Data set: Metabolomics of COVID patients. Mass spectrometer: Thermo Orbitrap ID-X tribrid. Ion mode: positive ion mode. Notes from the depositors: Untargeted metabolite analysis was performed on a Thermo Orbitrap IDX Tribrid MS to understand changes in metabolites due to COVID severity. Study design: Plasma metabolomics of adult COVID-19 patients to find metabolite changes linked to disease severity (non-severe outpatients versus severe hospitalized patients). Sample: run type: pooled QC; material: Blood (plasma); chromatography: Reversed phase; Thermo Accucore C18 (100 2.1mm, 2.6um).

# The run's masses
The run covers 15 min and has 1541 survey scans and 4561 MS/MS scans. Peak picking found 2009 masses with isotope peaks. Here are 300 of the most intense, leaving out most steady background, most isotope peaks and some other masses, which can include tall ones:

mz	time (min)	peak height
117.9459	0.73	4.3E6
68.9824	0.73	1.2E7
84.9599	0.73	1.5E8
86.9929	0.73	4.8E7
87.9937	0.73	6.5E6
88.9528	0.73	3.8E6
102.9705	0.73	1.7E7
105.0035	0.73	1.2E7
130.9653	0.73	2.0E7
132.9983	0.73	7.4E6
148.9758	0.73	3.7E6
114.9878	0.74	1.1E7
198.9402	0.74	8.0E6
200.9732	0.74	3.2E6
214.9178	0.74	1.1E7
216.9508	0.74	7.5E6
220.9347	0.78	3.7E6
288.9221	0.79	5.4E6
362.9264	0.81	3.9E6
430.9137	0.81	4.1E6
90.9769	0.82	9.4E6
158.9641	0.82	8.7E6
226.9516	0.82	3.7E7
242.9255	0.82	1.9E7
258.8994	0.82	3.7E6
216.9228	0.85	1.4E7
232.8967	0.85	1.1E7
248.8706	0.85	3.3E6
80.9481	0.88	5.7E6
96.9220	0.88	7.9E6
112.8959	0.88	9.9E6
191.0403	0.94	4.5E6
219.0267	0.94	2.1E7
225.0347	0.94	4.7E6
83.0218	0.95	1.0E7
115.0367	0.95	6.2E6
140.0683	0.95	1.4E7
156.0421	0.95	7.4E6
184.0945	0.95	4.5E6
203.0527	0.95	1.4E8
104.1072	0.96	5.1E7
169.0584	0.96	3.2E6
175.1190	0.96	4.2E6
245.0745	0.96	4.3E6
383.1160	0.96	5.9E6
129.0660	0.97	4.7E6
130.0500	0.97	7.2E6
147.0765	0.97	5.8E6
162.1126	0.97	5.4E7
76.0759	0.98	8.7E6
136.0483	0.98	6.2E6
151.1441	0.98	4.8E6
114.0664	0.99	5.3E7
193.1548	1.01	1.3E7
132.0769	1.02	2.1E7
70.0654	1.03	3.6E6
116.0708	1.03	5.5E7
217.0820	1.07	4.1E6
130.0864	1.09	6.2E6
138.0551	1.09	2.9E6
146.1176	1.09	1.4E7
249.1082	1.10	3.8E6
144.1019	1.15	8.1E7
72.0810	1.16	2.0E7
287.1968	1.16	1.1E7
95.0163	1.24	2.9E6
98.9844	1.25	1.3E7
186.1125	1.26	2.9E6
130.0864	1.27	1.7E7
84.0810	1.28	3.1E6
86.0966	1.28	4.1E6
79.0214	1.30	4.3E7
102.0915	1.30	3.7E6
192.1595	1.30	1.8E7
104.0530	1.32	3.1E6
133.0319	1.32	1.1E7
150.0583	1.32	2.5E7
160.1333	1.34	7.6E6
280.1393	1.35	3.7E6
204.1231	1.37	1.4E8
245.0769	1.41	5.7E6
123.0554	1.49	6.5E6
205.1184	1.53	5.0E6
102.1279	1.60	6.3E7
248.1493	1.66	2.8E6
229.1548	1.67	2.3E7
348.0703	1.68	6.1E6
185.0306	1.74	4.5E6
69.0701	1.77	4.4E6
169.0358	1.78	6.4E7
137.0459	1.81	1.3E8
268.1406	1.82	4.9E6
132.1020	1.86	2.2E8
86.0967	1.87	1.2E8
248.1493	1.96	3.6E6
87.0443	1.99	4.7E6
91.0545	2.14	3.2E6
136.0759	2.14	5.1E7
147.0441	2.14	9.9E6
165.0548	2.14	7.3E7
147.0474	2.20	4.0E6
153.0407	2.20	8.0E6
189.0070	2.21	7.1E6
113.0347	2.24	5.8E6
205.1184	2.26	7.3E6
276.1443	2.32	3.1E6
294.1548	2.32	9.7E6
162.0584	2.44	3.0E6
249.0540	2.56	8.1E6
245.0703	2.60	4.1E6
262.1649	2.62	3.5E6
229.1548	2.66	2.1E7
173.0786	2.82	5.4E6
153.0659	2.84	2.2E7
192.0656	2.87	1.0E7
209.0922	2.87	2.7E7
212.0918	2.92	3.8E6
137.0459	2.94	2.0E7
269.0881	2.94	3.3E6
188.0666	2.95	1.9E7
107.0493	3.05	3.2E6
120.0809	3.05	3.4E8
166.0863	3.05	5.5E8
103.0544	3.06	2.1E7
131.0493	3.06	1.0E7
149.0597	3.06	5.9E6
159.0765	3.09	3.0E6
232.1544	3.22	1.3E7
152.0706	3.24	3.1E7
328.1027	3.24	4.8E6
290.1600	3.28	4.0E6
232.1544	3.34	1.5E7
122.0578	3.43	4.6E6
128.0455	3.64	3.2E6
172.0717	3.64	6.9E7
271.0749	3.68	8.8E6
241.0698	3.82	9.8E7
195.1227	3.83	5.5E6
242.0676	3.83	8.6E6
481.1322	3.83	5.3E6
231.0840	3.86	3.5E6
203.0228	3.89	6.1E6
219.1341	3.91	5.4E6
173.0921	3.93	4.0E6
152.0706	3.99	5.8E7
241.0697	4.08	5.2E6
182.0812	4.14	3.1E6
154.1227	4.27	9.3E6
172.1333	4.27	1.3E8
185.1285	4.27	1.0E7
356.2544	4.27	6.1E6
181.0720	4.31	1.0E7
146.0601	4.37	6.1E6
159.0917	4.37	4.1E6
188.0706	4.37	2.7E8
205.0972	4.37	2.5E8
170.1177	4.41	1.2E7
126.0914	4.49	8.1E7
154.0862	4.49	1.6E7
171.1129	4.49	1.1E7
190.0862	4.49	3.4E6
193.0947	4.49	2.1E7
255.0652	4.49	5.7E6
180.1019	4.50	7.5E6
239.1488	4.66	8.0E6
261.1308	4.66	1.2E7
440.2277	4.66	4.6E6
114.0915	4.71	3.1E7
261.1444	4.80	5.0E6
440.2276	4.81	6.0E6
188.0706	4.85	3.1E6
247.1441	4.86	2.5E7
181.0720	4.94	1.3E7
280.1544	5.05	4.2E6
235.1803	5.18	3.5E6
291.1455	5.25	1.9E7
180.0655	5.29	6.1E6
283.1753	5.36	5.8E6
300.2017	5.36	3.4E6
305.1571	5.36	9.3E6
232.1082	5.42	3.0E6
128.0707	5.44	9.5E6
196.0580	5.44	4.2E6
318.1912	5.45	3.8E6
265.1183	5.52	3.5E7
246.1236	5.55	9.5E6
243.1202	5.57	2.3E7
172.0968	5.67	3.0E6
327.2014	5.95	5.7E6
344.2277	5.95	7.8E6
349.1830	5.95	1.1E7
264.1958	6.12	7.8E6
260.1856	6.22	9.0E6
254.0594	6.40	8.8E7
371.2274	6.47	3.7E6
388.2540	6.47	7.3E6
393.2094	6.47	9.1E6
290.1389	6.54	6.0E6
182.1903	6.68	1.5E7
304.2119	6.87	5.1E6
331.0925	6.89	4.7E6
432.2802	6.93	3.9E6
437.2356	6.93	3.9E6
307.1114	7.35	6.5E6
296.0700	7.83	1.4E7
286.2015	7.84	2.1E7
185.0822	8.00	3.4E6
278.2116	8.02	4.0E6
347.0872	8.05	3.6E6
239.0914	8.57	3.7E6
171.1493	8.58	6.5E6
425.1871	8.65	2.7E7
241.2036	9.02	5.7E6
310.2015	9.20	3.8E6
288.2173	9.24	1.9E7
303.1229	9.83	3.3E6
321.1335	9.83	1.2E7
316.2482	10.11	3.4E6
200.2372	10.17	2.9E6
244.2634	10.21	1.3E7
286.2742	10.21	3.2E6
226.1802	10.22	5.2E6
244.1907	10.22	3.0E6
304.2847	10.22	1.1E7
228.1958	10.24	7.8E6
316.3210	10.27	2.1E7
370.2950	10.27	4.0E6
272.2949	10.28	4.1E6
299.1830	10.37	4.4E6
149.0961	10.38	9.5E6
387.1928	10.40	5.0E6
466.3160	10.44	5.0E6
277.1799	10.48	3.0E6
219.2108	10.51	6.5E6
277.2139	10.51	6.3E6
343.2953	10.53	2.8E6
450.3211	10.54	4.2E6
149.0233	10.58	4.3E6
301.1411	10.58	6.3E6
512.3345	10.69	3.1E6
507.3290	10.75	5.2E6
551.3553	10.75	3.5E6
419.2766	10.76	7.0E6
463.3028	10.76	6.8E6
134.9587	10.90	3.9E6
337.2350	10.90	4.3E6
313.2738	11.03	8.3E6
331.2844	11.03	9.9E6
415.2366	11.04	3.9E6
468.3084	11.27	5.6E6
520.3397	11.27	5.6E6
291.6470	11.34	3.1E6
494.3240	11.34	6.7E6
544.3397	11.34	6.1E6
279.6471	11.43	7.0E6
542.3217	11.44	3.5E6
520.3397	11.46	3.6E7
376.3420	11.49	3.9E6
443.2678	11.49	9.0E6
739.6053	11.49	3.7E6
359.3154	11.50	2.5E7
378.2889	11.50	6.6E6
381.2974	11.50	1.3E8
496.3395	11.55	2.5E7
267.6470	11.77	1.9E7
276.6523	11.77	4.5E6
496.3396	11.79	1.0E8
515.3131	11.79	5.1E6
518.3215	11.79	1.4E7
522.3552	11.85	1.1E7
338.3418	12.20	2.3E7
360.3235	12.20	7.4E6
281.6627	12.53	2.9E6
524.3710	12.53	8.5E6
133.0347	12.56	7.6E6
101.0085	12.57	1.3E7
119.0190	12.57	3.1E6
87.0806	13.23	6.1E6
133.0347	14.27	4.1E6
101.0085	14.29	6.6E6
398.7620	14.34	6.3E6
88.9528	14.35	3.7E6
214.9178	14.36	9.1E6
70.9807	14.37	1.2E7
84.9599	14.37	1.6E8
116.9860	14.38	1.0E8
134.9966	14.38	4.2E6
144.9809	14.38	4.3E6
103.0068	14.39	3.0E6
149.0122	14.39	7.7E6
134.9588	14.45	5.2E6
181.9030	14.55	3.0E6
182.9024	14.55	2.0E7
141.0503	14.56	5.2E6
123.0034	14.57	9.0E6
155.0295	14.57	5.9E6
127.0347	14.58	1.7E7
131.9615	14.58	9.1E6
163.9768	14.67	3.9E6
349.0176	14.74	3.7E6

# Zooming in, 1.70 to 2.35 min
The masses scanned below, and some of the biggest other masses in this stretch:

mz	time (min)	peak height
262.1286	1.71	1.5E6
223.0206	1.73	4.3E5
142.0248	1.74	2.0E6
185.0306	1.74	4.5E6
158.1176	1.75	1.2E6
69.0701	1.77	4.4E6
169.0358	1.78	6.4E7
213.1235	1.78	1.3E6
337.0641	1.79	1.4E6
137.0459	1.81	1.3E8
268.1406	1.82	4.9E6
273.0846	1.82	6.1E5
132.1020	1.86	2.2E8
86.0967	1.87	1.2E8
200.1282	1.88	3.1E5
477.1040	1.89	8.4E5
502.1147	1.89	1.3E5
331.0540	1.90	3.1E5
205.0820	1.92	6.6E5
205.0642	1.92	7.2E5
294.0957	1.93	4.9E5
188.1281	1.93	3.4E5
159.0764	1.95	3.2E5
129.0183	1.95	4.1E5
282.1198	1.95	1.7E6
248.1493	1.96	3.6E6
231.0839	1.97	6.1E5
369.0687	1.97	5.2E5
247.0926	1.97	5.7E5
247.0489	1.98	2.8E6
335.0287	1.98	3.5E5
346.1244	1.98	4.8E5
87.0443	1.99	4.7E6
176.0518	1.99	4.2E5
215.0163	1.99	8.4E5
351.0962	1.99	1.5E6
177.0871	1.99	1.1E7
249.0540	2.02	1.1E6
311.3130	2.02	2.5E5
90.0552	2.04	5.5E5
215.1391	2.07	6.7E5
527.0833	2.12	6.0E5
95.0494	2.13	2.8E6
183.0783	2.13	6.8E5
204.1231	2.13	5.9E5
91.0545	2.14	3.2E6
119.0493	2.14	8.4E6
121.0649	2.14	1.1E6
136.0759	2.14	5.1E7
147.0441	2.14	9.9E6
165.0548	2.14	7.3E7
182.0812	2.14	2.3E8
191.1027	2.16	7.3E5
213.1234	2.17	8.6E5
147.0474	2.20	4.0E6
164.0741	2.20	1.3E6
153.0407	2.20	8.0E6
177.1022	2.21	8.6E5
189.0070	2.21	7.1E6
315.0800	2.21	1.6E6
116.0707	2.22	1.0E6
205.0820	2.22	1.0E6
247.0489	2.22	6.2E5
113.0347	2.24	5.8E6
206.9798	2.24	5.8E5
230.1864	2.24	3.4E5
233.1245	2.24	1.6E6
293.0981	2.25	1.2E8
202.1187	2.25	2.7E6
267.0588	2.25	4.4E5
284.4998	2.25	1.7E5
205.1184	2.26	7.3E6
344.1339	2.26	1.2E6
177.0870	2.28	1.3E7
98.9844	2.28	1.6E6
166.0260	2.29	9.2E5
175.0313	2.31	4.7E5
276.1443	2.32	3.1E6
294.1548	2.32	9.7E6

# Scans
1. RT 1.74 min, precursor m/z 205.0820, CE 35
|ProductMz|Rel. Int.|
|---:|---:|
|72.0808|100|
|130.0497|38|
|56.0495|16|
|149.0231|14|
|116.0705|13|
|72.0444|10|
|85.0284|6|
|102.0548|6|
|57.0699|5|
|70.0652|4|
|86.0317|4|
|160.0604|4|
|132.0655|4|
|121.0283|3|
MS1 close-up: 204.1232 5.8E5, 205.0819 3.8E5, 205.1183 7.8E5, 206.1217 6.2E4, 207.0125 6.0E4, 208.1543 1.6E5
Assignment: Ion C7H13N2O5+, likely [M+H]+ of C7H12N2O5; structure open. Confidence 0.73. The spectrum may be mixed.
Fragment ions: 130.0497 = C5H8NO3+ (loss of C2H5NO2); 116.0705 = C5H10NO2+ (loss of C2H3NO3); 102.0548 = C4H8NO2+; 85.0284 = C4H5O2+; 72.0808 = C4H10N+; 72.0444 = C3H6NO+; 70.0652 = C4H8N+; 57.0699 = C4H9+; 56.0495 = C3H6N+

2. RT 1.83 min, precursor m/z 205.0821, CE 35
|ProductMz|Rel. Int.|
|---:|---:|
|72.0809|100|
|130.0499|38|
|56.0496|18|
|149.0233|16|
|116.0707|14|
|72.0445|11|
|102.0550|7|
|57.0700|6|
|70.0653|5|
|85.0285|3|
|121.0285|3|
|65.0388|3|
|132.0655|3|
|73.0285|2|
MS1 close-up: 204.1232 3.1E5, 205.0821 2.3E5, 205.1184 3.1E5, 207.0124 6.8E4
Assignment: Ion C7H13N2O5+, likely [M+H]+ of C7H12N2O5; structure open. Confidence 0.73. The spectrum may be mixed.
Fragment ions: 130.0499 = C5H8NO3+ (loss of C2H5NO2); 116.0707 = C5H10NO2+ (loss of C2H3NO3); 102.0550 = C4H8NO2+; 72.0809 = C4H10N+; 72.0445 = C3H6NO+; 70.0653 = C4H8N+; 57.0700 = C4H9+; 56.0496 = C3H6N+

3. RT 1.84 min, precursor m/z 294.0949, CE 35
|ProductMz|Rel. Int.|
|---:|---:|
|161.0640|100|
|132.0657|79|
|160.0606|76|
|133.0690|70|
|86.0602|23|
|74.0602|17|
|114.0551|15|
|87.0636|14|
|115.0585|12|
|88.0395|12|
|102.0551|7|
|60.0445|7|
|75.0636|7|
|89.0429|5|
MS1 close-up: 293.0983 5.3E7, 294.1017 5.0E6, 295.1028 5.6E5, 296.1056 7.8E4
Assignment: Low-mass fragments fit 160.0606 C6H10NO4+, 132.0657 C5H10NO3+, 114.0551 C5H8NO2+, 102.0551 C4H8NO2+, 88.0395 C3H6NO2+, 86.0602 C4H8NO+, 74.0602 C3H8NO+, 60.0445 C2H6NO+. The spectrum may be mixed.

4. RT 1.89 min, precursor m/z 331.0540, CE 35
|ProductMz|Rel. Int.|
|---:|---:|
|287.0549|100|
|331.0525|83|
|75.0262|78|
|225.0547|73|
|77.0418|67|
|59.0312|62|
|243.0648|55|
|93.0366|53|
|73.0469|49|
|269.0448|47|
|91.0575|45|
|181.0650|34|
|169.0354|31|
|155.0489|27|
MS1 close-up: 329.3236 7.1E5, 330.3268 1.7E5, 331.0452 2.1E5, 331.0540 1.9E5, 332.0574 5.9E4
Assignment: No annotation. The spectrum may be mixed.

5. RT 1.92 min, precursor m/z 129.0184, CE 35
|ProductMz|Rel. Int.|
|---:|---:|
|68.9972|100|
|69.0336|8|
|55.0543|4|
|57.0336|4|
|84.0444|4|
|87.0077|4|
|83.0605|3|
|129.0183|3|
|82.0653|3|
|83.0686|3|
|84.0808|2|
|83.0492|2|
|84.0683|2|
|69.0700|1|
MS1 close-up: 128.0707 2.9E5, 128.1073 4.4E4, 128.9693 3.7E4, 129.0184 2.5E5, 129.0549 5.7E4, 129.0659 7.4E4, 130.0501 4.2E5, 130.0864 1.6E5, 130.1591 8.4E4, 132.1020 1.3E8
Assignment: Neutral losses: C2H4O2 to 68.9972. Low-mass fragments fit 69.0336 C4H5O+. Formula candidates: C5H5O4+, score 0.72.

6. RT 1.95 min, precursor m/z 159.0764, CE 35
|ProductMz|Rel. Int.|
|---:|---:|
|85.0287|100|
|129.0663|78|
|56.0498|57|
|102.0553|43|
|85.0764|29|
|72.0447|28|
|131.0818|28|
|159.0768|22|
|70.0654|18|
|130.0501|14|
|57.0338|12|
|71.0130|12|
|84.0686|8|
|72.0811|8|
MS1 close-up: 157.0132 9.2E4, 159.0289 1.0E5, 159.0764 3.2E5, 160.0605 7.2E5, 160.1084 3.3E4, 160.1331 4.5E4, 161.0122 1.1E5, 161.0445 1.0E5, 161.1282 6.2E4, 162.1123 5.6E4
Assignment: The ion is C6H11N2O3+. Confidence 0.99. Class: Carboxylic acids and derivatives.
Fragment ions: 159.0768 = C6H11N2O3+ precursor; 131.0818 = C5H11N2O2+ (loss of CO); 130.0501 = C5H8NO3+ (loss of CH3N); 129.0663 = C5H9N2O2+ (loss of CH2O); 102.0553 = C4H8NO2+ (loss of C2H3NO); 85.0764 = C4H9N2+ (loss of C2H2O3); 85.0287 = C4H5O2+ (loss of C2H6N2O); 72.0811 = C4H10N+ (loss of C2HNO3); 72.0447 = C3H6NO+ (loss of C3H5NO2); 71.0130 = C3H3O2+ (loss of C3H8N2O); 70.0654 = C4H8N+ (loss of C2H3NO3); 57.0338 = C3H5O+; 56.0498 = C3H6N+
Ranked candidates for C6H10N2O3 [M+H]+: 13% 2-(2-oxopiperazin-1-yl)acetic acid, O=C(O)CN1CCNCC1=O; 87% something else

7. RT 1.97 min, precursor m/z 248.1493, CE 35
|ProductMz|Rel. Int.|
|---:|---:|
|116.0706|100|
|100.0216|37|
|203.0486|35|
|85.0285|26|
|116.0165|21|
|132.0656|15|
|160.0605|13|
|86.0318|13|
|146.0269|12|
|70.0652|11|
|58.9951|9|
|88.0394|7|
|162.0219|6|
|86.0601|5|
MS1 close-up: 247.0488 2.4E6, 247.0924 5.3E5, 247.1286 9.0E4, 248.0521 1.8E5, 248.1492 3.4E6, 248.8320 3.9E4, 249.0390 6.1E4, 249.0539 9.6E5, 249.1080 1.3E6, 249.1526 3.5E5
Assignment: Tentatively the lipid CAR 4:0;O (C11H21NO5, [M+H]+). Confidence 0.56.
Fragment ions: 160.0605 = C6H10NO4+ (loss of C5H12O); 132.0656 = C5H10NO3+; 116.0706 = C5H10NO2+; 88.0394 = C3H6NO2+; 86.0601 = C4H8NO+; 85.0285 = C4H5O2+; 70.0652 = C4H8N+

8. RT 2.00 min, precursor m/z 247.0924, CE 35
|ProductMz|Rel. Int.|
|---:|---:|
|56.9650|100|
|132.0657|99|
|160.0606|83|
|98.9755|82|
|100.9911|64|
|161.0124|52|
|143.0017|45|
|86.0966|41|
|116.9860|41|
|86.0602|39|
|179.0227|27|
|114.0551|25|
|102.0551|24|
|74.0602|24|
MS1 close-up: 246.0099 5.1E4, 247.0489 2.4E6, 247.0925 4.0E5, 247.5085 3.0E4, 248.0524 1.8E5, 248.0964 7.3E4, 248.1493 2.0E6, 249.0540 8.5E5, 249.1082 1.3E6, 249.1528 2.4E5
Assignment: Ion formula probably C9H15N2O6+. The spectrum may be mixed.

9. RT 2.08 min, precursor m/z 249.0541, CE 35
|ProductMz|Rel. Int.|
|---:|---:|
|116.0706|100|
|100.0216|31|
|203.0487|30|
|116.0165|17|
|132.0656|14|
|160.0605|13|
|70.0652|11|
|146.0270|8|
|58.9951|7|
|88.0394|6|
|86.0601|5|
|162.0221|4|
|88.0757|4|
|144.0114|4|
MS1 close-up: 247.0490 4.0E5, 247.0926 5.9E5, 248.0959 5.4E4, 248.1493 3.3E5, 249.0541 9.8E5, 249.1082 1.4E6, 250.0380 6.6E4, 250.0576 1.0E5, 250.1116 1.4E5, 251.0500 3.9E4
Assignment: Neutral losses: CH2O2 to 203.0487. Formula candidates: C8H13N2O5S+, score 0.94. Top candidate: [M+H]+ of C8H12N2O5S. If C8H13N2O5S+: assigned product ions: 203.0487 C7H11N2O3S+, 162.0221 C5H8NO3S+, 160.0605 C6H10NO4+, 146.0270 C5H8NO2S+, 132.0656 C5H10NO3+, 116.0706 C5H10NO2+, 116.0165 C4H6NOS+, 100.0216 C4H6NS+, 88.0394 C3H6NO2+, 86.0601 C4H8NO+, 70.0652 C4H8N+, 58.9951 C2H3S+. The spectrum may be mixed.

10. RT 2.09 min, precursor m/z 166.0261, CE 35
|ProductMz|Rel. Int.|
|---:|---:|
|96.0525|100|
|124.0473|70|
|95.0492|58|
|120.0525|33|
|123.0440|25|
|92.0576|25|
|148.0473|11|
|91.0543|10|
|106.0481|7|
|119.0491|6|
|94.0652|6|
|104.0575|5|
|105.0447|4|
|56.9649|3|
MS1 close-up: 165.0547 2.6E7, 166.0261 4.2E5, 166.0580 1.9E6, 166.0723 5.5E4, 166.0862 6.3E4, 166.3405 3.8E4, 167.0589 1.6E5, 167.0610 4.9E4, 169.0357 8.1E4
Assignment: No confident match or formula. The spectrum may be mixed.

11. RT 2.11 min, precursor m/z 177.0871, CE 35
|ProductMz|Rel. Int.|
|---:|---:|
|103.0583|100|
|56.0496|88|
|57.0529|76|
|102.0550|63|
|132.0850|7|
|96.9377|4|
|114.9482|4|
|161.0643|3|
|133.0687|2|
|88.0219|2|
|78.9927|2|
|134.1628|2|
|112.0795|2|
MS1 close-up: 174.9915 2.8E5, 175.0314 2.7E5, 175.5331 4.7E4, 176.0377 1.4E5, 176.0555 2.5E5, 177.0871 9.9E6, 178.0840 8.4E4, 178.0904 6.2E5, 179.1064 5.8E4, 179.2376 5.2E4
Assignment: The ion is C6H13N2O4+. Some main peaks are unassigned, so the spectrum may be mixed.

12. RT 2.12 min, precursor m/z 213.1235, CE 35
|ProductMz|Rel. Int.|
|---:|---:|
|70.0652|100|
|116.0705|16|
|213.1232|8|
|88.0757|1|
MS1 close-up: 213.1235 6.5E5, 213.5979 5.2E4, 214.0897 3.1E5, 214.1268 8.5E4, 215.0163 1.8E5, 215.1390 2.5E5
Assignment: [M+H]+ of C10H16N2O3; a weak lead is Pro-Pro, O=C(O)C1CCCN1C(=O)C1CCCN1 or something close to it. Confidence 0.61.
Fragment ions: 213.1232 = C10H17N2O3+ precursor; 116.0705 = C5H10NO2+ (loss of C5H7NO); 70.0652 = C4H8N+

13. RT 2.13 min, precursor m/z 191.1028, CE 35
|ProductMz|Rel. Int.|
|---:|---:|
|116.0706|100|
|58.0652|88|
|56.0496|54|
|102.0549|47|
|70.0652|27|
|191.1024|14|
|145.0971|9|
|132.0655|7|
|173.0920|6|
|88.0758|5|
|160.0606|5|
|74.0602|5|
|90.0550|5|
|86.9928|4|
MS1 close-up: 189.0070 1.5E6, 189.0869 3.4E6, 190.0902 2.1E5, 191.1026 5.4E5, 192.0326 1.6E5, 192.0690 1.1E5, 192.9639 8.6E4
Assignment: Ion C7H15N2O4+, likely [M+H]+ of C7H14N2O4; structure open. Confidence 0.96.
Fragment ions: 191.1024 = C7H15N2O4+ precursor; 173.0920 = C7H13N2O3+ (loss of H2O); 160.0606 = C6H10NO4+ (loss of CH5N); 145.0971 = C6H13N2O2+ (loss of CH2O2); 132.0655 = C5H10NO3+ (loss of C2H5NO); 116.0706 = C5H10NO2+ (loss of C2H5NO2); 102.0549 = C4H8NO2+ (loss of C3H7NO2); 90.0550 = C3H8NO2+; 88.0758 = C4H10NO+; 74.0602 = C3H8NO+; 70.0652 = C4H8N+; 58.0652 = C3H8N+; 56.0496 = C3H6N+
Ranked candidates for C7H14N2O4 [M+H]+: 11% 2-[2-[carboxymethyl(methyl)amino]ethylamino]acetic acid, CN(CCNCC(=O)O)CC(=O)O (in silico); 6% CC(NCCNCC(=O)O)C(=O)O (in silico); 83% something else

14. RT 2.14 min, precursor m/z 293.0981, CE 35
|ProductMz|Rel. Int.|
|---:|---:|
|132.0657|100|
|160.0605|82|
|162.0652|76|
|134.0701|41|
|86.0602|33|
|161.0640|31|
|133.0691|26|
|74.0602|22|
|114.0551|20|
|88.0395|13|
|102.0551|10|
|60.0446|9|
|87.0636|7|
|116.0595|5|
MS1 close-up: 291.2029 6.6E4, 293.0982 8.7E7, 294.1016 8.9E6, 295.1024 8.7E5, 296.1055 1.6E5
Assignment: [M+H]+ of C10H16N2O8, probably EDTA, O=C(O)CN(CCN(CC(=O)O)CC(=O)O)CC(=O)O. Confidence 0.77.
Fragment ions: 160.0605 = C6H10NO4+; 132.0657 = C5H10NO3+; 114.0551 = C5H8NO2+; 102.0551 = C4H8NO2+; 88.0395 = C3H6NO2+; 86.0602 = C4H8NO+; 74.0602 = C3H8NO+; 60.0446 = C2H6NO+
Ranked candidates for C10H16N2O8 [M+H]+: 77% EDTA, O=C(O)CN(CCN(CC(=O)O)CC(=O)O)CC(=O)O; 3% CC(N(CC(=O)O)CC(=O)O)N(CC(=O)O)CC(=O)O; 20% something else

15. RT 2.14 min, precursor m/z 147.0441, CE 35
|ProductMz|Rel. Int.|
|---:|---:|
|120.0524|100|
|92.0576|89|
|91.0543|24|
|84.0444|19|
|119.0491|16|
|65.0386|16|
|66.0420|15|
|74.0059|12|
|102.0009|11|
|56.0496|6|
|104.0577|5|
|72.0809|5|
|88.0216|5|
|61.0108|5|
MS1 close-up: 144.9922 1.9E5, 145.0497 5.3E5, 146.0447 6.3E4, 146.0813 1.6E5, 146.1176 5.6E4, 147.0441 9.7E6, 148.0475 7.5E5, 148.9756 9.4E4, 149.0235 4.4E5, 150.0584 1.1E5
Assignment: The ion is C9H7O2+. This scan alone may not settle the call. Some main peaks are unassigned, so the spectrum may be mixed.

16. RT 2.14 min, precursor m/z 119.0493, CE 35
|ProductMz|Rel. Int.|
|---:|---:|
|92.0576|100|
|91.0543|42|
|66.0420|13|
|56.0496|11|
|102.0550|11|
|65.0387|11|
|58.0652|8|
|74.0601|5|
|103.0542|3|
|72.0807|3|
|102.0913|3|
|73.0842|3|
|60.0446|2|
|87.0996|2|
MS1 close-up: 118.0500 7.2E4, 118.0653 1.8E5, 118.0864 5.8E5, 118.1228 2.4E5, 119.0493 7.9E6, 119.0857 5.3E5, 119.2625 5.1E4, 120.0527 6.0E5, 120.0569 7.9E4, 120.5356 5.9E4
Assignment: Elutes with scan 15, whose fragments include this mass, so it may be a piece broken off in the ion source. From this scan alone: Ion formula probably C8H7O+. Some main peaks are unassigned, so the spectrum may be mixed.

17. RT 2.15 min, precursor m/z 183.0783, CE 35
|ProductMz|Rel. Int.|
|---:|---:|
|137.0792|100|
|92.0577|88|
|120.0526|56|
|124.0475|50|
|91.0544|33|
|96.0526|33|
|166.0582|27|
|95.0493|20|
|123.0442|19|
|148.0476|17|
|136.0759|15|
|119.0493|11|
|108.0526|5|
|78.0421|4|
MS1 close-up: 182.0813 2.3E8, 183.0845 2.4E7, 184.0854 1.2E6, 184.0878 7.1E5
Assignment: Low-mass fragments fit 136.0759 C8H10NO+, 123.0442 C7H7O2+, 95.0493 C6H7O+, 91.0544 C7H7+. The spectrum may be mixed.

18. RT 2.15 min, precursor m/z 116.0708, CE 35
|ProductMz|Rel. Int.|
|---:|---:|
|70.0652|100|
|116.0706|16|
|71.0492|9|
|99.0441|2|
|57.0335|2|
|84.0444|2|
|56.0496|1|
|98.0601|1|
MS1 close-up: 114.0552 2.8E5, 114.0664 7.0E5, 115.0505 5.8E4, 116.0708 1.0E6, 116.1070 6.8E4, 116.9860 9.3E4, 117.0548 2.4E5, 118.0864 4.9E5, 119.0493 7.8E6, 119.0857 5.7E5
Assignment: The ion is C5H10NO2+. Confidence 1.00.
Fragment ions: 116.0706 = C5H10NO2+ precursor; 71.0492 = C4H7O+ (loss of CH3NO); 70.0652 = C4H8N+ (loss of CH2O2)

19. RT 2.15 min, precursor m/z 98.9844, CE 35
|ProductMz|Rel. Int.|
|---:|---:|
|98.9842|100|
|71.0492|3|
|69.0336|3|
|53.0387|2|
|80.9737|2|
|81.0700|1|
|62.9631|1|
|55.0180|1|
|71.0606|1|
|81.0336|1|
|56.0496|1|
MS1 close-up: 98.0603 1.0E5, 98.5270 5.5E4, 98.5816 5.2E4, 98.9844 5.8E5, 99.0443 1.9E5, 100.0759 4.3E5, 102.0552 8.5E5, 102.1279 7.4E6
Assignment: Likely inorganic or metal-containing ion. This scan alone may not settle the call. Confidence 0.76.

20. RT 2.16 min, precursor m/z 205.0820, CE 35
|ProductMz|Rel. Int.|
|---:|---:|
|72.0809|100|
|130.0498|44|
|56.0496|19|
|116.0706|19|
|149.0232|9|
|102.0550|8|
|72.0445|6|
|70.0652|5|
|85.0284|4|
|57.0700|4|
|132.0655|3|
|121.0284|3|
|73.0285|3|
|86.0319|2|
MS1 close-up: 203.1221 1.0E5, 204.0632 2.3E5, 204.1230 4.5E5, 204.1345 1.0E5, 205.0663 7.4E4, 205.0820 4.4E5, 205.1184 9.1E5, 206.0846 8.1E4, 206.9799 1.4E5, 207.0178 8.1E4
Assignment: Ion C7H13N2O5+, likely [M+H]+ of C7H12N2O5; structure open. Confidence 0.73. Class: Carboxylic acids and derivatives. The spectrum may be mixed.
Fragment ions: 130.0498 = C5H8NO3+ (loss of C2H5NO2); 116.0706 = C5H10NO2+ (loss of C2H3NO3); 102.0550 = C4H8NO2+; 85.0284 = C4H5O2+; 72.0809 = C4H10N+; 72.0445 = C3H6NO+; 70.0652 = C4H8N+; 56.0496 = C3H6N+

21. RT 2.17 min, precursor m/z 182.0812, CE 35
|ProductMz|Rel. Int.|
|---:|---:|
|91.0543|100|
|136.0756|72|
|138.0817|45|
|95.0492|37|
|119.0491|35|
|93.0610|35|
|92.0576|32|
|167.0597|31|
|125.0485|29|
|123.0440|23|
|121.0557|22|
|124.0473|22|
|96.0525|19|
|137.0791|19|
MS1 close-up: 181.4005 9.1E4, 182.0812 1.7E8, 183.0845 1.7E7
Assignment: The ion is C9H12NO3+.

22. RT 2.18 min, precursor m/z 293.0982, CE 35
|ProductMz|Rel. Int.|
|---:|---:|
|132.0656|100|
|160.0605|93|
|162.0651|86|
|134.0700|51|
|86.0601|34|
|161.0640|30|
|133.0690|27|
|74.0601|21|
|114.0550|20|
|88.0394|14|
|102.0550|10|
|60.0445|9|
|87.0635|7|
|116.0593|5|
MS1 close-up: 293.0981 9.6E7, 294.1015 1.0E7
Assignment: [M+H]+ of C10H16N2O8, probably EDTA, O=C(O)CN(CCN(CC(=O)O)CC(=O)O)CC(=O)O. Confidence 0.77.
Fragment ions: 160.0605 = C6H10NO4+; 132.0656 = C5H10NO3+; 114.0550 = C5H8NO2+; 102.0550 = C4H8NO2+; 88.0394 = C3H6NO2+; 86.0601 = C4H8NO+; 74.0601 = C3H8NO+; 60.0445 = C2H6NO+
Ranked candidates for C10H16N2O8 [M+H]+: 77% EDTA, O=C(O)CN(CCN(CC(=O)O)CC(=O)O)CC(=O)O; 3% CC(N(CC(=O)O)CC(=O)O)N(CC(=O)O)CC(=O)O; 20% something else

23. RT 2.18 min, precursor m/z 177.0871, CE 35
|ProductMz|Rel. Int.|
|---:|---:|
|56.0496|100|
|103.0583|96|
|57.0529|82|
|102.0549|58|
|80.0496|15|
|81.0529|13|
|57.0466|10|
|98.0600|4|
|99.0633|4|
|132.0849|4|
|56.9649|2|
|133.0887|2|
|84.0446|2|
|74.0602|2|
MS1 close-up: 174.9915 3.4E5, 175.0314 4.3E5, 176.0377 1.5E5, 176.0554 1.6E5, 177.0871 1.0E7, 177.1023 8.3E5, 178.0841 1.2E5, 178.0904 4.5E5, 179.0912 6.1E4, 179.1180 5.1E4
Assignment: [M+H]+ of C6H12N2O4, probably Ethylenediaminediacetic acid, O=C(O)CNCCNCC(=O)O. Some main peaks are unassigned, so the spectrum may be mixed.

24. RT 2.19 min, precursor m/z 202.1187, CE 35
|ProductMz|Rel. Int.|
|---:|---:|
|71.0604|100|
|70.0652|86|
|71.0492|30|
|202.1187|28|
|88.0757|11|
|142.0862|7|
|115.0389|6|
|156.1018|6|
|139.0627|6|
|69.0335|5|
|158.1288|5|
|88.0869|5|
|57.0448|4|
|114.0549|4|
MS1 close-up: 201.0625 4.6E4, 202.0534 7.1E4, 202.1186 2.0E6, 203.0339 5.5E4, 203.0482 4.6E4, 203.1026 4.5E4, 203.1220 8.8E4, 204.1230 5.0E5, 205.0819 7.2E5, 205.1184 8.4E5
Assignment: [M+H]+ of C8H15N3O3. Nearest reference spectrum 2-Oxo-5-(3,3-dimethylguanidine-1-yl)pentanoic acid, CN(C)C(=N)NCCCC(=O)C(=O)O; the fit is partial, so an isomer is as likely.
Fragment ions: 202.1187 = C8H16N3O3+ precursor; 158.1288 = C7H16N3O+ (loss of CO2); 115.0389 = C5H7O3+ (loss of C3H9N3); 114.0549 = C5H8NO2+ (loss of C3H8N2O); 88.0869 = C3H10N3+; 71.0604 = C3H7N2+; 70.0652 = C4H8N+; 69.0335 = C4H5O+

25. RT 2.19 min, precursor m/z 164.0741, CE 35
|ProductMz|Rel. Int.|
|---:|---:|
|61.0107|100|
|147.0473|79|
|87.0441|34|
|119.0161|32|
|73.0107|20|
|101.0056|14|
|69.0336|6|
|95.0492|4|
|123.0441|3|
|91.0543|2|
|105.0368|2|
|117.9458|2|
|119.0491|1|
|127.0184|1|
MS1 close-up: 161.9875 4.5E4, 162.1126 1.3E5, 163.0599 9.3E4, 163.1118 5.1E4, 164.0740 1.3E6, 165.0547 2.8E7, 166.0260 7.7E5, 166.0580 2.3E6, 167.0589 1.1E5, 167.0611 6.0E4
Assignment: The ion is C6H14NO2S+. Confidence 1.00.
Fragment ions: 147.0473 = C6H11O2S+ (loss of NH3); 119.0161 = C4H7O2S+ (loss of C2H7N); 101.0056 = C4H5OS+; 95.0492 = C6H7O+; 87.0441 = C4H7O2+ (loss of C2H7NS); 73.0107 = C3H5S+ (loss of C3H9NO2); 69.0336 = C4H5O+; 61.0107 = C2H5S+

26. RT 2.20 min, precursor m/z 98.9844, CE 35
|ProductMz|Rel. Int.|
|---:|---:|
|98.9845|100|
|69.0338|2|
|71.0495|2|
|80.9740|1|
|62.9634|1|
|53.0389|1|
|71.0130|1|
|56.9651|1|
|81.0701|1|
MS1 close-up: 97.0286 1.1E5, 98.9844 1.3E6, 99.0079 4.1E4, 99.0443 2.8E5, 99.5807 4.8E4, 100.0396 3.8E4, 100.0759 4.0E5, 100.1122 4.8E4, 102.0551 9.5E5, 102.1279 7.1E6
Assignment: Likely inorganic or metal-containing ion. This scan alone may not settle the call. Confidence 0.78.

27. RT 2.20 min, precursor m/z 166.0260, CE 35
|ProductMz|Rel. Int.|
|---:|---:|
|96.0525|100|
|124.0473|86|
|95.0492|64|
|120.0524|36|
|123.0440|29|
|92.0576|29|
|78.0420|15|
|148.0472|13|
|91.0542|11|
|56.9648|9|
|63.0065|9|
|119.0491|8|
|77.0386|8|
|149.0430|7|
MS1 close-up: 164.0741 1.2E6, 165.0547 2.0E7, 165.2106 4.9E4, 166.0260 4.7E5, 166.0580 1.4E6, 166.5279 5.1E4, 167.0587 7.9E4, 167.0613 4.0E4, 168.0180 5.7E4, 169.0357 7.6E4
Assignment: No annotation. The spectrum may be mixed.

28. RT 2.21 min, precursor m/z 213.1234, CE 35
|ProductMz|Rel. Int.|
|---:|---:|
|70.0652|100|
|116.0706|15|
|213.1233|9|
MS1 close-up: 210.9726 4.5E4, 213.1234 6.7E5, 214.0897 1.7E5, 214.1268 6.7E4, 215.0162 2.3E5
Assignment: [M+H]+ of C10H16N2O3; a weak lead is Pro-Pro, O=C(O)C1CCCN1C(=O)C1CCCN1 or something close to it. Confidence 0.51.
Fragment ions: 213.1233 = C10H17N2O3+ precursor; 116.0706 = C5H10NO2+ (loss of C5H7NO); 70.0652 = C4H8N+
Ranked candidates for C10H16N2O3 [M+H]+: 39% Pro-Pro, O=C(O)C1CCCN1C(=O)C1CCCN1; 61% something else

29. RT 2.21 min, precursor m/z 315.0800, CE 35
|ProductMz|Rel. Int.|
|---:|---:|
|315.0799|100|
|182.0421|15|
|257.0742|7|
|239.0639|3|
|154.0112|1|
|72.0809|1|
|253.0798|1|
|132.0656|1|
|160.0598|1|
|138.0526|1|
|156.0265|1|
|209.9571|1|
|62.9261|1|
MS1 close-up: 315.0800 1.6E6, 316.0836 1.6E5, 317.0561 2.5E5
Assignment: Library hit: EDTA; C10H16N2O8; [M+Na]+; O=C(O)CN(CCN(CC(=O)O)CC(=O)O)CC(=O)O.
Fragment ions: 315.0799 = C10H16N2NaO8+ precursor; 257.0742 = C8H14N2NaO6+ (loss of C2H2O2); 239.0639 = C8H12N2NaO5+ (loss of C2H4O3); 182.0421 = C6H9NNaO4+; 156.0265 = C4H7NNaO4+; 154.0112 = C4H5NNaO4+; 138.0526 = C5H9NNaO2+; 72.0809 = C4H10N+

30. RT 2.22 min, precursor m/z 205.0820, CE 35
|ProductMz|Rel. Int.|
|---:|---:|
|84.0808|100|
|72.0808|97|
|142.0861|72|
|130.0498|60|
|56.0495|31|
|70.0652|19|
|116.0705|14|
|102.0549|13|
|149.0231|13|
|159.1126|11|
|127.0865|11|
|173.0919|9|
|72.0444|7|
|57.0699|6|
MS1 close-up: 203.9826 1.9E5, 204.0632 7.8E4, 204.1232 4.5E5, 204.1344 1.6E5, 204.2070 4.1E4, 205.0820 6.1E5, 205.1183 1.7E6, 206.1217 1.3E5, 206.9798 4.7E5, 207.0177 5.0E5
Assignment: Ion C7H13N2O5+, likely [M+H]+ of C7H12N2O5; structure open. Confidence 0.78. The spectrum may be mixed.
Fragment ions: 130.0498 = C5H8NO3+ (loss of C2H5NO2); 127.0865 = C6H11N2O+ (loss of CH2O4); 116.0705 = C5H10NO2+ (loss of C2H3NO3); 102.0549 = C4H8NO2+; 84.0808 = C5H10N+; 72.0808 = C4H10N+; 72.0444 = C3H6NO+; 70.0652 = C4H8N+; 57.0699 = C4H9+; 56.0495 = C3H6N+

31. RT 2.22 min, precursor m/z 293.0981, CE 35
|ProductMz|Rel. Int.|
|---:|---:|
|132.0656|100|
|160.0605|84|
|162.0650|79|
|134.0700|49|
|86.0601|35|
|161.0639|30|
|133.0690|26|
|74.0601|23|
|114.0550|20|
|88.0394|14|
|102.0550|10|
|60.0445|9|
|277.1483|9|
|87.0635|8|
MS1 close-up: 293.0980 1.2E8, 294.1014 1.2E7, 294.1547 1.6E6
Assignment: [M+H]+ of C10H16N2O8, probably EDTA, O=C(O)CN(CCN(CC(=O)O)CC(=O)O)CC(=O)O. Confidence 0.77. Class: Carboxylic acids and derivatives.
Fragment ions: 160.0605 = C6H10NO4+; 132.0656 = C5H10NO3+; 114.0550 = C5H8NO2+; 102.0550 = C4H8NO2+; 88.0394 = C3H6NO2+; 86.0601 = C4H8NO+; 74.0601 = C3H8NO+; 60.0445 = C2H6NO+
Ranked candidates for C10H16N2O8 [M+H]+: 77% EDTA, O=C(O)CN(CCN(CC(=O)O)CC(=O)O)CC(=O)O; 3% CC(N(CC(=O)O)CC(=O)O)N(CC(=O)O)CC(=O)O; 20% something else

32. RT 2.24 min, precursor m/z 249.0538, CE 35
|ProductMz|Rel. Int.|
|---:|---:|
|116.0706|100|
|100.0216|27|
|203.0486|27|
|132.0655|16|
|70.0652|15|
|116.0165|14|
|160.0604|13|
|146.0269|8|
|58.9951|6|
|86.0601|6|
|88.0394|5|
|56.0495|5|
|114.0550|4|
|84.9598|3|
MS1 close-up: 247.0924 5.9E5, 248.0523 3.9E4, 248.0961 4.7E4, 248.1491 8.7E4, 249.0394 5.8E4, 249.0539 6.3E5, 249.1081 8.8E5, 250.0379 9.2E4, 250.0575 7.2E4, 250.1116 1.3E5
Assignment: Ion formula probably C8H13N2O5S+. Confidence 0.69. The spectrum may be mixed.
Fragment ions: 203.0486 = C7H11N2O3S+ (loss of CH2O2); 160.0604 = C6H10NO4+ (loss of C2H3NOS); 146.0269 = C5H8NO2S+; 132.0655 = C5H10NO3+; 116.0706 = C5H10NO2+; 116.0165 = C4H6NOS+; 100.0216 = C4H6NS+; 88.0394 = C3H6NO2+; 86.0601 = C4H8NO+; 70.0652 = C4H8N+; 58.9951 = C2H3S+; 56.0495 = C3H6N+

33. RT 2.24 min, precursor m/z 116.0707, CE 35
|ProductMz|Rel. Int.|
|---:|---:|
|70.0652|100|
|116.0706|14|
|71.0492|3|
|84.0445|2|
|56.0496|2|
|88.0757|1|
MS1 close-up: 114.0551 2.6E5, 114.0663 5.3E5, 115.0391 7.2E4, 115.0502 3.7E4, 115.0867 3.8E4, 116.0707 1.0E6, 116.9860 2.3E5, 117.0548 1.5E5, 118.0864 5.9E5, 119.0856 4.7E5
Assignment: Ion C5H10NO2+, likely [M+H]+ of C5H9NO2; structure open. Confidence 0.78. Class: Carboxylic acids and derivatives.
Fragment ions: 116.0706 = C5H10NO2+ precursor; 70.0652 = C4H8N+ (loss of CH2O2)
Ranked candidates for C5H9NO2 [M+H]+: 12% 2-imino-3-methylbutanoic acid, CC(C)C(=N)C(=O)O; 8% Proline, O=C(O)C1CCCN1; 4% 2-aminopent-3-enoic acid, CC=CC(N)C(=O)O; 76% something else

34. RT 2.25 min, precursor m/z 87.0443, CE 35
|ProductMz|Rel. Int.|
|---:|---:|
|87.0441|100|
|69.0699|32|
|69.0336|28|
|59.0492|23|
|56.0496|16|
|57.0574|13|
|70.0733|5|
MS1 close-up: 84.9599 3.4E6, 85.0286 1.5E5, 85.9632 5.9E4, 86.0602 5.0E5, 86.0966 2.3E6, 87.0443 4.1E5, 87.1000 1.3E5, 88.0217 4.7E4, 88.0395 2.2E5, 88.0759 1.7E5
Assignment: The ion is C4H7O2+. May be an in-source fragment.

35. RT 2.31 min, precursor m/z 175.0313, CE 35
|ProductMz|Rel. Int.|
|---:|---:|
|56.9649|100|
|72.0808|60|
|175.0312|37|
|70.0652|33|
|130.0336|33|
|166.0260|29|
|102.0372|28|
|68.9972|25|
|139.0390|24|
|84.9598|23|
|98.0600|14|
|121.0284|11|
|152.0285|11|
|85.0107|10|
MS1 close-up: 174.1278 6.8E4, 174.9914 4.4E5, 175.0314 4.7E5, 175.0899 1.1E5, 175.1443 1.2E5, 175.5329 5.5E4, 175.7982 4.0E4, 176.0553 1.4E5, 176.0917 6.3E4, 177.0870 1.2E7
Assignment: Low-mass fragments fit 98.0600 C5H8NO+. The spectrum may be mixed.

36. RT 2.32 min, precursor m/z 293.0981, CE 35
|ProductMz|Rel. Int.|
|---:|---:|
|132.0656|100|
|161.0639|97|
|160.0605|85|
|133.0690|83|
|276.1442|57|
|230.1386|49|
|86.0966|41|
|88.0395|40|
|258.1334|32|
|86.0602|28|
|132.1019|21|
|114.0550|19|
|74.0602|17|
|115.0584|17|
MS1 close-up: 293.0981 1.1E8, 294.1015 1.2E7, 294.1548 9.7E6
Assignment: [M+H]+ of C10H16N2O8, probably EDTA, O=C(O)CN(CCN(CC(=O)O)CC(=O)O)CC(=O)O. Confidence 0.85.
Fragment ions: 160.0605 = C6H10NO4+; 132.1019 = C6H14NO2+; 132.0656 = C5H10NO3+; 114.0550 = C5H8NO2+; 88.0395 = C3H6NO2+; 86.0966 = C5H12N+; 86.0602 = C4H8NO+; 74.0602 = C3H8NO+
Ranked candidates for C10H16N2O8 [M+H]+: 85% EDTA, O=C(O)CN(CCN(CC(=O)O)CC(=O)O)CC(=O)O; 15% something else

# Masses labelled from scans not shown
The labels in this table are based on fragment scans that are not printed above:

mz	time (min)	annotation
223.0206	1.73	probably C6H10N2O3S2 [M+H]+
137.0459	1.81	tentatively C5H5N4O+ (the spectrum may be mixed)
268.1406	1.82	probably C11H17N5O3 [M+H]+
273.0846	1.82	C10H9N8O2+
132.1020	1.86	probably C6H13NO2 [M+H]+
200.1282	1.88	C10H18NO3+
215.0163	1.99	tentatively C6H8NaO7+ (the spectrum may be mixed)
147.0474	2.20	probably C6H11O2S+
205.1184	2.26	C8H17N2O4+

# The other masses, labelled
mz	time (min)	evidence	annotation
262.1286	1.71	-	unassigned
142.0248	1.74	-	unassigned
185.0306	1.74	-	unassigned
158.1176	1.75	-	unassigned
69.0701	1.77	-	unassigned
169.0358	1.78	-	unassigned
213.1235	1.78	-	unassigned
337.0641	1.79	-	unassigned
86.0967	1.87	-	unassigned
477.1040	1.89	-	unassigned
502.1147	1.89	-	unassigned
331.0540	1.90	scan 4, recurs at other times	unassigned (perhaps background, or a peak's tail)
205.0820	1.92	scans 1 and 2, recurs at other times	probably C7H12N2O5 [M+H]+ (the spectrum may be mixed) (perhaps background, or a peak's tail)
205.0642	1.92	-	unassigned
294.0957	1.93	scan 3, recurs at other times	unassigned (perhaps background, or a peak's tail)
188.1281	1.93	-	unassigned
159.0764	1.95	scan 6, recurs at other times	C6H11N2O3+ (perhaps background, or a peak's tail)
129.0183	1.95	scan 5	unassigned
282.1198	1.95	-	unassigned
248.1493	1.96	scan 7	tentatively CAR 4:0;O, C11H21NO5 [M+H]+
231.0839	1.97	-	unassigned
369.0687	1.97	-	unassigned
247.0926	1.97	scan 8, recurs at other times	tentatively C9H15N2O6+ (the spectrum may be mixed) (perhaps background, or a peak's tail)
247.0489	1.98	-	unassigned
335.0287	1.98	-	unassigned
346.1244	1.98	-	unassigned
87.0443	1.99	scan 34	probably C4H7O2+
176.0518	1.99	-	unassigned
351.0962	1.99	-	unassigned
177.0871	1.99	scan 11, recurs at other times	probably C6H13N2O4+ (the spectrum may be mixed) (perhaps background, or a peak's tail)
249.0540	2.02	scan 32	tentatively C8H13N2O5S+ (the spectrum may be mixed)
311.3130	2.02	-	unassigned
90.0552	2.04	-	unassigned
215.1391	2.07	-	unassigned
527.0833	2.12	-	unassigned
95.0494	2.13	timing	probably an in-source fragment of the molecule that gives 182.0812 (C9H12NO3+)
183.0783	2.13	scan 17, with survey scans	probably an isotope peak of 182.0812
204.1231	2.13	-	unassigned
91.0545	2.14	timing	probably an in-source fragment of the molecule that gives 182.0812 (C9H12NO3+)
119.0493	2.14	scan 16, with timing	C8H7O+, probably an in-source fragment of the molecule that gives 182.0812 (C9H12NO3+)
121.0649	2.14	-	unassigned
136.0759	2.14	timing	probably an in-source fragment of the molecule that gives 182.0812 (C9H12NO3+)
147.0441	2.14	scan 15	probably C9H7O2+ (the spectrum may be mixed)
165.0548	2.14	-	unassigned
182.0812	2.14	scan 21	probably C9H12NO3+
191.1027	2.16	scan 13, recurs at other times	probably C7H14N2O4 [M+H]+ (perhaps background, or a peak's tail)
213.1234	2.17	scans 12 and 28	tentatively Pro-Pro or an isomer, C10H16N2O3 [M+H]+
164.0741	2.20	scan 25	C6H14NO2S+
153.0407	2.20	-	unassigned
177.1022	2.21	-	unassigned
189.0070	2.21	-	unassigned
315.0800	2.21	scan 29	putatively EDTA, C10H16N2O8 [M+Na]+, usually a lab contaminant
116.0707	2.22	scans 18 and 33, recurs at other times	probably C5H9NO2 [M+H]+ (perhaps background, or a peak's tail)
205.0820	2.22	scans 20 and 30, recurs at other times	probably C7H12N2O5 [M+H]+ (the spectrum may be mixed) (perhaps background, or a peak's tail)
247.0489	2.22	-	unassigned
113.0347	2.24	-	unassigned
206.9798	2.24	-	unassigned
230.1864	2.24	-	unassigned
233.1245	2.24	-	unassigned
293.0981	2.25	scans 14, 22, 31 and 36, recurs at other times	likely EDTA, C10H16N2O8 [M+H]+, usually a lab contaminant (perhaps background, or a peak's tail)
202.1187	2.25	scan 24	tentatively 2-Oxo-5-(3,3-dimethylguanidine-1-yl)pentanoic acid or an isomer, C8H15N3O3 [M+H]+
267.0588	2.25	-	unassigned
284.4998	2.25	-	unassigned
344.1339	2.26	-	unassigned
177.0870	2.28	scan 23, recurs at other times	likely Ethylenediaminediacetic acid, C6H12N2O4 [M+H]+ (the spectrum may be mixed) (perhaps background, or a peak's tail)
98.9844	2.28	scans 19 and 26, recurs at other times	probably an inorganic or metal-containing ion (perhaps background, or a peak's tail)
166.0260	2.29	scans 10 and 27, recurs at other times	unassigned (perhaps background, or a peak's tail)
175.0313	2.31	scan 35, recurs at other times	unassigned (perhaps background, or a peak's tail)
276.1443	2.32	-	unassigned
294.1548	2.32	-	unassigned